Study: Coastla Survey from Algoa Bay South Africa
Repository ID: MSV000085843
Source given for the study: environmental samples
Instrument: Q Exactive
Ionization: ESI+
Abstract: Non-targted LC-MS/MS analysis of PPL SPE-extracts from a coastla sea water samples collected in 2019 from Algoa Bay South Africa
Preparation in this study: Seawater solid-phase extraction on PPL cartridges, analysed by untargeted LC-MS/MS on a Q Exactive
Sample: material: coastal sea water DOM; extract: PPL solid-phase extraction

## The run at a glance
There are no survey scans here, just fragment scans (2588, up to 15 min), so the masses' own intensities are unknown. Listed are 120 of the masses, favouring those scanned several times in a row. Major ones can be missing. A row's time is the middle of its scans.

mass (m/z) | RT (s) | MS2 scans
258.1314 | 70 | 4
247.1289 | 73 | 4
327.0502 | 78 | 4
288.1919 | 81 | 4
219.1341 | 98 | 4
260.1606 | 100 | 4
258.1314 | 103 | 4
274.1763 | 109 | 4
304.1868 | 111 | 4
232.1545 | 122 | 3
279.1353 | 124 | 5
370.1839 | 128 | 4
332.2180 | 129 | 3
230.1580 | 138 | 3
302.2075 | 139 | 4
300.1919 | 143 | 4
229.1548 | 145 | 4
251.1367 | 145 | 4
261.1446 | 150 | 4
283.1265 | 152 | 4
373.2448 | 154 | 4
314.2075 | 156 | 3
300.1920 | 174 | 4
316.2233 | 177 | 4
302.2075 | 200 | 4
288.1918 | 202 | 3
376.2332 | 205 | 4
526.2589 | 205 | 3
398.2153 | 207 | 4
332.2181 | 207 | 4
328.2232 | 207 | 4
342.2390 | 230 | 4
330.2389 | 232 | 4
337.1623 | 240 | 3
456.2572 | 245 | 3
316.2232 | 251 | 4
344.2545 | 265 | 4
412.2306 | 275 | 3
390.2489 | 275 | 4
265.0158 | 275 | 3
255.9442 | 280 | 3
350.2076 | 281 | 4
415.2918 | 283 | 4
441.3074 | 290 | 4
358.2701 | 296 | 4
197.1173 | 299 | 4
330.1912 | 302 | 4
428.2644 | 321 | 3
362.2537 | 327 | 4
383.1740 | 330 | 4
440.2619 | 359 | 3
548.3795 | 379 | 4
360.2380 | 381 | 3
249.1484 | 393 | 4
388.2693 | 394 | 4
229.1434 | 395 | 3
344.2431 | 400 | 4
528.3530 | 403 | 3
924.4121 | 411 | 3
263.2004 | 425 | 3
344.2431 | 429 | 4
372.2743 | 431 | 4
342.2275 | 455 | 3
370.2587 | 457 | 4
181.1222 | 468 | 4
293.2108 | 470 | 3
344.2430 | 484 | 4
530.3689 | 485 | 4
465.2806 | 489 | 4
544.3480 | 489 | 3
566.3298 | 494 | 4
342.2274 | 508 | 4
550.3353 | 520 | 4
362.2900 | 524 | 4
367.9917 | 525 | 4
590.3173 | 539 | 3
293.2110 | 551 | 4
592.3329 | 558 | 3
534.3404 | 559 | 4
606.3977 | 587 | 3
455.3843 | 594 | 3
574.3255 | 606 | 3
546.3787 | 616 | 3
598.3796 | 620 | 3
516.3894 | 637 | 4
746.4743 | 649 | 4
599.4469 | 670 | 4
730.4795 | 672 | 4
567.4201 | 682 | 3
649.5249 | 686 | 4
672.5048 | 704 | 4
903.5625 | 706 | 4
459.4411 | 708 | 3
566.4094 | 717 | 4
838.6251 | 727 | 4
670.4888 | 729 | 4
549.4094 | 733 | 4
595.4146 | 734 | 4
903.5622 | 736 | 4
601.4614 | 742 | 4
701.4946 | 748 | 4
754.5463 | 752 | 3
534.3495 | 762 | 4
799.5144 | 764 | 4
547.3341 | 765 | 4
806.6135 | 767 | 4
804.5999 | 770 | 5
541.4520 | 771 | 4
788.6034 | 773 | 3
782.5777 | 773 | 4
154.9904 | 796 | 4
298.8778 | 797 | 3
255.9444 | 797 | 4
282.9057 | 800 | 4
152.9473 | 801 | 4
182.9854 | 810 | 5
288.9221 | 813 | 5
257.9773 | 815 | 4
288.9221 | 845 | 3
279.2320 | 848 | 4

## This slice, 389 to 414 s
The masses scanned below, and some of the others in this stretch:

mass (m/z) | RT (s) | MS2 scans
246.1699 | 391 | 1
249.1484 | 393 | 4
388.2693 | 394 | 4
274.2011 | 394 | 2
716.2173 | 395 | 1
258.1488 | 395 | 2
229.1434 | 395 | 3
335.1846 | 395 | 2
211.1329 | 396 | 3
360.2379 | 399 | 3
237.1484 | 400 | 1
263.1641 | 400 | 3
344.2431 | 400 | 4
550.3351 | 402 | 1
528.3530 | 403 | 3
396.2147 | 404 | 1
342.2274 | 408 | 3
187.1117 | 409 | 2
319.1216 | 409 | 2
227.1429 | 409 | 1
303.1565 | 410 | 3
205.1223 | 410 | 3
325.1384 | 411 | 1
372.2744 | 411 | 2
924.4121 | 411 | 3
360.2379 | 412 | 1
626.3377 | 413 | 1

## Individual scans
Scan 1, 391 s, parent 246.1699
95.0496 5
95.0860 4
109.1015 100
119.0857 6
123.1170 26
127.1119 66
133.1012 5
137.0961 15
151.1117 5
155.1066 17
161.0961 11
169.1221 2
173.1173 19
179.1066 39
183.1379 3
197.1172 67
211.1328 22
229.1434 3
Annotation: Ion formula C12H24NO4+; adduct and structure open. Likely class: Keto acids and derivatives.
Annotated peaks: 211.1328 C12H19O3+; 197.1172 C11H17O3+; 179.1066 C11H15O2+; 173.1173 C9H17O3+; 161.0961 C11H13O+; 155.1066 C9H15O2+; 151.1117 C10H15O+; 137.0961 C9H13O+; 133.1012 C10H13+; 127.1119 C8H15O+; 123.1170 C9H15+; 119.0857 C9H11+; 109.1015 C8H13+; 95.0496 C6H7O+

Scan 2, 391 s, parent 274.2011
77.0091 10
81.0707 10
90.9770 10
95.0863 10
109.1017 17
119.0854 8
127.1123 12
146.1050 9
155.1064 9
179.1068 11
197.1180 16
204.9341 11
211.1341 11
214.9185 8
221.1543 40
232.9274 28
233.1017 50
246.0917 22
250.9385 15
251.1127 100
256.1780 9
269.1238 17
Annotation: Ion C14H28NO4+, likely [M+NH4]+ of C14H24O4; structure open. Some main peaks are unassigned, so the spectrum may be mixed.

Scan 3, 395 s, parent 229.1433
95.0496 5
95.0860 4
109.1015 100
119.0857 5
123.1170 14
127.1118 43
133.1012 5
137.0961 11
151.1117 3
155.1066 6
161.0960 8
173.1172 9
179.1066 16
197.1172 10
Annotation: Ion C12H21O4+, likely [M+H]+ of C12H20O4; structure open. Likely class: Keto acids and derivatives.
Annotated peaks: 197.1172 C11H17O3+; 179.1066 C11H15O2+; 173.1172 C9H17O3+; 161.0960 C11H13O+; 155.1066 C9H15O2+; 137.0961 C9H13O+; 133.1012 C10H13+; 127.1118 C8H15O+; 123.1170 C9H15+; 119.0857 C9H11+; 109.1015 C8H13+; 95.0496 C6H7O+

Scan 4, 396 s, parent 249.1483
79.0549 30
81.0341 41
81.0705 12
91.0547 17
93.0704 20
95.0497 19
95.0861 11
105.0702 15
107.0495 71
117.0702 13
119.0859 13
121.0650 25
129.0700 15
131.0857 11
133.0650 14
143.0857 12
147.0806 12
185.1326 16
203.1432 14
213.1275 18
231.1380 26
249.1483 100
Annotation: Ion formula C15H21O3+; adduct and structure open.
Annotated peaks: 249.1483 C15H21O3+ precursor; 231.1380 C15H19O2+; 213.1275 C15H17O+; 203.1432 C14H19O+; 185.1326 C14H17+; 147.0806 C10H11O+; 143.0857 C11H11+; 133.0650 C9H9O+; 131.0857 C10H11+; 129.0700 C10H9+; 121.0650 C8H9O+; 119.0859 C9H11+; 117.0702 C9H9+; 107.0495 C7H7O+; 105.0702 C8H9+; 95.0861 C7H11+; 95.0497 C6H7O+; 93.0704 C7H9+; 91.0547 C7H7+; 81.0705 C6H9+; 81.0341 C5H5O+; 79.0549 C6H7+

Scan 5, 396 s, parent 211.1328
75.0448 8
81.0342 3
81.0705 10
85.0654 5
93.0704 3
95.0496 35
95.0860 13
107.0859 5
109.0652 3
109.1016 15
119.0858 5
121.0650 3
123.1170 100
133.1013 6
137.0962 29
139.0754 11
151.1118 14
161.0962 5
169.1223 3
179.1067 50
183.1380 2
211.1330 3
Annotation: Comes out with scan 3, and the two masses fit one molecule, C12H20O4, as [M+H]+ there and [M+H-H2O]+ here. That would make the ion C12H19O3+.
Annotated peaks: 211.1330 C12H19O3+ precursor; 179.1067 C11H15O2+; 161.0962 C11H13O+; 151.1118 C10H15O+; 139.0754 C8H11O2+; 137.0962 C9H13O+; 133.1013 C10H13+; 123.1170 C9H15+; 119.0858 C9H11+; 109.1016 C8H13+; 107.0859 C8H11+; 95.0860 C7H11+; 95.0496 C6H7O+; 85.0654 C5H9O+; 81.0705 C6H9+; 75.0448 C3H7O2+

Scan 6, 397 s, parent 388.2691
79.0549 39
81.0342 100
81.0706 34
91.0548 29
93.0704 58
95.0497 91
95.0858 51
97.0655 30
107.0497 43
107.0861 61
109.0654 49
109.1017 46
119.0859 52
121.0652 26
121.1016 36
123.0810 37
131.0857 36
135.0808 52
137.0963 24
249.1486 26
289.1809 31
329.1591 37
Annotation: Tentative composition C20H38NO6+.
Annotated peaks: 289.1809 C18H25O3+; 137.0963 C9H13O+; 135.0808 C9H11O+; 131.0857 C10H11+; 123.0810 C8H11O+; 121.1016 C9H13+; 121.0652 C8H9O+; 119.0859 C9H11+; 109.1017 C8H13+; 109.0654 C7H9O+; 107.0861 C8H11+; 107.0497 C7H7O+; 97.0655 C6H9O+; 95.0858 C7H11+; 95.0497 C6H7O+; 93.0704 C7H9+; 91.0548 C7H7+; 81.0706 C6H9+; 81.0342 C5H5O+; 79.0549 C6H7+

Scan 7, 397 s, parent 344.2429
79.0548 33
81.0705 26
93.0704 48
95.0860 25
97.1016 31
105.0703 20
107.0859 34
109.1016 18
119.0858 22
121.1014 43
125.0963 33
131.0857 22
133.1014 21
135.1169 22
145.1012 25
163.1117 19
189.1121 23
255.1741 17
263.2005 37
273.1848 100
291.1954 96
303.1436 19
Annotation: A weak lead: FA 18:3;O3, C18H30O5, [M+NH4]+.
Annotated peaks: 291.1954 C18H27O3+; 273.1848 C18H25O2+; 263.2005 C17H27O2+; 255.1741 C18H23O+; 189.1121 C9H17O4+; 163.1117 C11H15O+; 145.1012 C11H13+; 135.1169 C10H15+; 133.1014 C10H13+; 131.0857 C10H11+; 125.0963 C8H13O+; 121.1014 C9H13+; 119.0858 C9H11+; 109.1016 C8H13+; 107.0859 C8H11+; 105.0703 C8H9+; 97.1016 C7H13+; 95.0860 C7H11+; 93.0704 C7H9+; 81.0705 C6H9+; 79.0548 C6H7+

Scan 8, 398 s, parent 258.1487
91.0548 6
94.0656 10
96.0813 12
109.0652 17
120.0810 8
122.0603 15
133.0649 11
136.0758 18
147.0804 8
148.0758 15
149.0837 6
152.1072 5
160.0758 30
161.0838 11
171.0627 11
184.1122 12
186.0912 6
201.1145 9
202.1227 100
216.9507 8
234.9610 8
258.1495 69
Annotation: Ion formula C16H20NO2+; adduct and structure open.
Annotated peaks: 258.1495 C16H20NO2+ precursor; 202.1227 C13H16NO+; 186.0912 C12H12NO+; 184.1122 C13H14N+; 161.0838 C10H11NO+•; 160.0758 C10H10NO+; 152.1072 C9H14NO+; 148.0758 C9H10NO+; 147.0804 C10H11O+; 136.0758 C8H10NO+; 133.0649 C9H9O+; 122.0603 C7H8NO+; 120.0810 C8H10N+; 109.0652 C7H9O+; 96.0813 C6H10N+; 94.0656 C6H8N+; 91.0548 C7H7+

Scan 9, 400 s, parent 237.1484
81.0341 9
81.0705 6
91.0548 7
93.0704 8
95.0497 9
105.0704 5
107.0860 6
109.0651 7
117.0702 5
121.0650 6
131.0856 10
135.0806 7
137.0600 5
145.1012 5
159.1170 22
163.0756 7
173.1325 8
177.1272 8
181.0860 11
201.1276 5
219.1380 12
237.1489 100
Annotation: Ion C14H21O3+, likely [M+H]+ of C14H20O3; structure open.
Annotated peaks: 237.1489 C14H21O3+ precursor; 219.1380 C14H19O2+; 201.1276 C14H17O+; 181.0860 C10H13O3+; 177.1272 C12H17O+; 173.1325 C13H17+; 163.0756 C10H11O2+; 159.1170 C12H15+; 145.1012 C11H13+; 137.0600 C8H9O2+; 135.0806 C9H11O+; 131.0856 C10H11+; 121.0650 C8H9O+; 117.0702 C9H9+; 109.0651 C7H9O+; 107.0860 C8H11+; 105.0704 C8H9+; 95.0497 C6H7O+; 93.0704 C7H9+; 91.0548 C7H7+; 81.0705 C6H9+; 81.0341 C5H5O+

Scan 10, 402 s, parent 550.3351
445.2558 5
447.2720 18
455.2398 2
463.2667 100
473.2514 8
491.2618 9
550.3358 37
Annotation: Ion C28H49NNaO8+, likely [M+Na]+ of C28H49NO8; structure open. Another ion of the same compound would help confirm this.
Annotated peaks: 550.3358 C28H49NNaO8+ precursor; 491.2618 C25H40NaO8+; 463.2667 C24H40NaO7+; 447.2720 C24H40NaO6+; 445.2558 C24H38NaO6+

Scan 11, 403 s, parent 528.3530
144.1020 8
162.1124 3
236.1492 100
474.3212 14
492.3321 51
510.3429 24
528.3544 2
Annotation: Elutes with scan 10, and together they fit one molecule, C28H49NO8, as [M+Na]+ there and [M+H]+ here. That would make the ion C28H50NO8+.
Annotated peaks: 528.3544 C28H50NO8+ precursor; 510.3429 C28H48NO7+; 492.3321 C28H46NO6+; 474.3212 C28H44NO5+; 236.1492 C10H22NO5+; 144.1020 C7H14NO2+

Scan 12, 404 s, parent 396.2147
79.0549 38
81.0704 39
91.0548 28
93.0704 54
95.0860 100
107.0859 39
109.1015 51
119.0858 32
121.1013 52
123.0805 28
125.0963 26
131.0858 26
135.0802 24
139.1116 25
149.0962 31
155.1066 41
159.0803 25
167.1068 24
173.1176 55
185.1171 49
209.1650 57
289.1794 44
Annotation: By mass alone: 173.1176 C9H17O3+, 155.1066 C9H15O2+, 149.0962 C10H13O+, 131.0858 C10H11+, 125.0963 C8H13O+, 123.0805 C8H11O+, 121.1013 C9H13+, 119.0858 C9H11+, 109.1015 C8H13+, 107.0859 C8H11+, 95.0860 C7H11+, 93.0704 C7H9+, 91.0548 C7H7+, 81.0704 C6H9+, 79.0549 C6H7+. Commonly read as 91.0548 (benzyl or tropylium), though other structures fit.

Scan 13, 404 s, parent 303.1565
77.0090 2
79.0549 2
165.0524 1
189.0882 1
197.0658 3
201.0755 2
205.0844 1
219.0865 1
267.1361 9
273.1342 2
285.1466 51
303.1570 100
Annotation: Ion C16H24NaO4+, likely [M+Na]+ of C16H24O4; structure open.
Annotated peaks: 303.1570 C16H24NaO4+ precursor; 285.1466 C16H22NaO3+

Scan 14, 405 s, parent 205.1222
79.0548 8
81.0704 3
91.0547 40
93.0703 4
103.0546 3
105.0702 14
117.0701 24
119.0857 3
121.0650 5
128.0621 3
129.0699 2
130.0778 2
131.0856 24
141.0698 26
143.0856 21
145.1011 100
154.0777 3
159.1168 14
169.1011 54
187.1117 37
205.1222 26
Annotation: Ion formula C13H17O2+; adduct and structure open.
Annotated peaks: 205.1222 C13H17O2+ precursor; 187.1117 C13H15O+; 169.1011 C13H13+; 159.1168 C12H15+; 145.1011 C11H13+; 143.0856 C11H11+; 141.0698 C11H9+; 131.0856 C10H11+; 121.0650 C8H9O+; 117.0701 C9H9+; 105.0702 C8H9+; 91.0547 C7H7+; 79.0548 C6H7+

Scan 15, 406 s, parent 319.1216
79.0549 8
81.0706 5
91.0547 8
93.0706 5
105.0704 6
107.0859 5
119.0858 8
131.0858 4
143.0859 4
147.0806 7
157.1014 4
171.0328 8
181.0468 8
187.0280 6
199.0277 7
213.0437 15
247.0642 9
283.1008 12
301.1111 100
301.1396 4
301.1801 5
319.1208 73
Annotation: Candidate ion formulas, none certain: C14H23O6S+, score 0.66. The first would be C14H22O6S as [M+H]+. Assuming C14H23O6S+: peaks explained: 301.1111 C14H21O5S+, 283.1008 C14H19O4S+, 247.0642 C10H15O5S+, 213.0437 C6H13O6S+, 199.0277 C5H11O6S+, 187.0280 C4H11O6S+, 171.0328 C4H11O5S+, 157.1014 C12H13+, 147.0806 C10H11O+, 143.0859 C11H11+, 131.0858 C10H11+, 119.0858 C9H11+, 107.0859 C8H11+, 105.0704 C8H9+, 93.0706 C7H9+, 91.0547 C7H7+, 81.0706 C6H9+, 79.0549 C6H7+. Neutral losses: H2O to 301.1111, 2 H2O to 283.1008.

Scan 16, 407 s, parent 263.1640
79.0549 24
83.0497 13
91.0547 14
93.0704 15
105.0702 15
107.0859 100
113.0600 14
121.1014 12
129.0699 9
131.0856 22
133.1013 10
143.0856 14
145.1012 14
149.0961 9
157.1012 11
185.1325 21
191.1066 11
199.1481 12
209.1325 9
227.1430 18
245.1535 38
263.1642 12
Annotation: Ion formula C16H23O3+; adduct and structure open.
Annotated peaks: 263.1642 C16H23O3+ precursor; 245.1535 C16H21O2+; 227.1430 C16H19O+; 209.1325 C16H17+; 199.1481 C15H19+; 191.1066 C12H15O2+; 185.1325 C14H17+; 157.1012 C12H13+; 149.0961 C10H13O+; 145.1012 C11H13+; 143.0856 C11H11+; 133.1013 C10H13+; 131.0856 C10H11+; 129.0699 C10H9+; 121.1014 C9H13+; 113.0600 C6H9O2+; 107.0859 C8H11+; 105.0702 C8H9+; 93.0704 C7H9+; 91.0547 C7H7+; 83.0497 C5H7O+; 79.0549 C6H7+

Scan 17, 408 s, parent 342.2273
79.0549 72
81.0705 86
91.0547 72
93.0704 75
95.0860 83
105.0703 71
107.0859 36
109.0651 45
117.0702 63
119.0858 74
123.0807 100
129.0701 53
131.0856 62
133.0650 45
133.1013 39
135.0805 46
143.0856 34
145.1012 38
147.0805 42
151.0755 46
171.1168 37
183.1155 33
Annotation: Ion formula C18H32NO5+; adduct and structure open.
Annotated peaks: 171.1168 C13H15+; 151.0755 C9H11O2+; 147.0805 C10H11O+; 145.1012 C11H13+; 143.0856 C11H11+; 135.0805 C9H11O+; 133.1013 C10H13+; 133.0650 C9H9O+; 131.0856 C10H11+; 129.0701 C10H9+; 123.0807 C8H11O+; 119.0858 C9H11+; 117.0702 C9H9+; 109.0651 C7H9O+; 107.0859 C8H11+; 105.0703 C8H9+; 95.0860 C7H11+; 93.0704 C7H9+; 91.0547 C7H7+; 81.0705 C6H9+; 79.0549 C6H7+

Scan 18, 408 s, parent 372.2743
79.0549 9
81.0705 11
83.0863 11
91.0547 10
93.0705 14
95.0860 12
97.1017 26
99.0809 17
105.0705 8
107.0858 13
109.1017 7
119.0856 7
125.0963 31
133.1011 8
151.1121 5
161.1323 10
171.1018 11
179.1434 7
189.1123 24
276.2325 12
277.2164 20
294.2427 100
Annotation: Ion C20H38NO5+, likely [M+H]+ of C20H37NO5; structure open.
Annotated peaks: 294.2427 C18H32NO2+; 277.2164 C18H29O2+; 276.2325 C18H30NO+; 189.1123 C9H17O4+; 179.1434 C12H19O+; 171.1018 C9H15O3+; 161.1323 C12H17+; 151.1121 C10H15O+; 133.1011 C10H13+; 125.0963 C8H13O+; 119.0856 C9H11+; 109.1017 C8H13+; 107.0858 C8H11+; 105.0705 C8H9+; 99.0809 C6H11O+; 97.1017 C7H13+; 95.0860 C7H11+; 93.0705 C7H9+; 91.0547 C7H7+; 83.0863 C6H11+; 81.0705 C6H9+; 79.0549 C6H7+

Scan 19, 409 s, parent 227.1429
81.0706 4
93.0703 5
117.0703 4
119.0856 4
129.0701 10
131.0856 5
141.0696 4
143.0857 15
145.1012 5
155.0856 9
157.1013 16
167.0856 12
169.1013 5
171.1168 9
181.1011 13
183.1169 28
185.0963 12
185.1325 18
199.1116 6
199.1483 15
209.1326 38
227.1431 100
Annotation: Ion formula C16H19O+; adduct and structure open.
Annotated peaks: 227.1431 C16H19O+ precursor; 209.1326 C16H17+; 199.1483 C15H19+; 199.1116 C14H15O+; 185.1325 C14H17+; 185.0963 C13H13O+; 183.1169 C14H15+; 181.1011 C14H13+; 171.1168 C13H15+; 169.1013 C13H13+; 167.0856 C13H11+; 157.1013 C12H13+; 155.0856 C12H11+; 145.1012 C11H13+; 143.0857 C11H11+; 141.0696 C11H9+; 131.0856 C10H11+; 129.0701 C10H9+; 119.0856 C9H11+; 117.0703 C9H9+; 93.0703 C7H9+; 81.0706 C6H9+

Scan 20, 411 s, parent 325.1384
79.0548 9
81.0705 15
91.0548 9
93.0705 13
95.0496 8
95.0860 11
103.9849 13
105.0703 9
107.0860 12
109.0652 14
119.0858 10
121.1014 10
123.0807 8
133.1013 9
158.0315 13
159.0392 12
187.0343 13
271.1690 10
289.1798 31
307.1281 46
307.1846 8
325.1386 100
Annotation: Comes out with scan 13, and the two masses fit one molecule, C16H24O4, as [M+Na]+ there and [M+2Na-H]+ here. Without that clue: Neutral losses: H2O to 307.1281. By mass alone: 133.1013 C10H13+, 123.0807 C8H11O+, 121.1014 C9H13+, 119.0858 C9H11+, 109.0652 C7H9O+, 107.0860 C8H11+, 105.0703 C8H9+, 95.0860 C7H11+, 95.0496 C6H7O+, 93.0705 C7H9+, 91.0548 C7H7+, 81.0705 C6H9+, 79.0548 C6H7+. Commonly read as 91.0548 (benzyl or tropylium), though other structures fit.

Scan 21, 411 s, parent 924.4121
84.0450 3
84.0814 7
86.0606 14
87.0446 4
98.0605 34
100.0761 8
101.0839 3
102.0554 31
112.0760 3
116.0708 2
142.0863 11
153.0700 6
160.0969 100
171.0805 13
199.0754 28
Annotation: By mass alone: 160.0969 C7H14NO3+, 142.0863 C7H12NO2+, 102.0554 C4H8NO2+, 100.0761 C5H10NO+, 98.0605 C5H8NO+, 86.0606 C4H8NO+, 84.0814 C5H10N+.

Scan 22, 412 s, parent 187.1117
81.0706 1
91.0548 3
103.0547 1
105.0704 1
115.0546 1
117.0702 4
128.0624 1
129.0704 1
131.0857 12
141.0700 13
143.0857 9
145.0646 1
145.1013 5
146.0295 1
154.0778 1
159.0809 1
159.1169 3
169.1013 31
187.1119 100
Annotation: Ion formula C13H15O+; adduct and structure open.
Annotated peaks: 187.1119 C13H15O+ precursor; 169.1013 C13H13+; 159.1169 C12H15+; 145.1013 C11H13+; 145.0646 C10H9O+; 143.0857 C11H11+; 141.0700 C11H9+; 131.0857 C10H11+; 117.0702 C9H9+; 91.0548 C7H7+

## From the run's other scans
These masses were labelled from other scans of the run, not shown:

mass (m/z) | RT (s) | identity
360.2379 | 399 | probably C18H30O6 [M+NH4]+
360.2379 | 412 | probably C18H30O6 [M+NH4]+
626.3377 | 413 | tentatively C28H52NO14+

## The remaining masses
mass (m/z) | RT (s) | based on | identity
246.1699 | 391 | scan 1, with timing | probably [M+NH4]+ of the molecule that gives 229.1434 (C12H20O4)
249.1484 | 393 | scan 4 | C15H21O3+
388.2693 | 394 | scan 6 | tentatively C20H38NO6+
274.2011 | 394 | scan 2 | probably C14H24O4 [M+NH4]+ (the spectrum may be mixed)
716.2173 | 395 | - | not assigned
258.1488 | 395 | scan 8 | C16H20NO2+
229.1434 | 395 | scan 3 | probably C12H20O4 [M+H]+
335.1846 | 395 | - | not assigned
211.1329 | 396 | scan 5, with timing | probably [M+H-H2O]+ of the molecule that gives 229.1434 (C12H20O4)
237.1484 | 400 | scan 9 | probably C14H20O3 [M+H]+
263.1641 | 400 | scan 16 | C16H23O3+
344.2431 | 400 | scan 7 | tentatively FA 18:3;O3, C18H30O5 [M+NH4]+
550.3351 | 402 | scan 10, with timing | probably [M+Na]+ of the molecule that gives 528.3530 (C28H49NO8)
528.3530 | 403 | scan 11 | probably C28H49NO8 [M+H]+
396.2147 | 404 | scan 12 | not assigned
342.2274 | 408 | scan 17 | C18H32NO5+
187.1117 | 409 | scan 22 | C13H15O+
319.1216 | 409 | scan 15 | not assigned
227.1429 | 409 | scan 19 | C16H19O+
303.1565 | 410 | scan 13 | probably C16H24O4 [M+Na]+
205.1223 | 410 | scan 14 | C13H17O2+
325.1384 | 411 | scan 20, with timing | probably [M+2Na-H]+ of the molecule that gives 303.1565 (C16H24O4)
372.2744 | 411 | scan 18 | probably C20H37NO5 [M+H]+
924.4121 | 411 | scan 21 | not assigned

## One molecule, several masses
- At 395 s, 3 masses probably come from one molecule, C12H20O4: 229.1434 [M+H]+, 246.1699 [M+NH4]+ and 211.1329 [M+H-H2O]+.
- At 403 s, 2 masses probably come from one molecule, C28H49NO8: 528.3530 [M+H]+ and 550.3351 [M+Na]+.
- At 410 s, 2 masses probably come from one molecule, C16H24O4: 303.1565 [M+Na]+ and 325.1384 [M+2Na-H]+.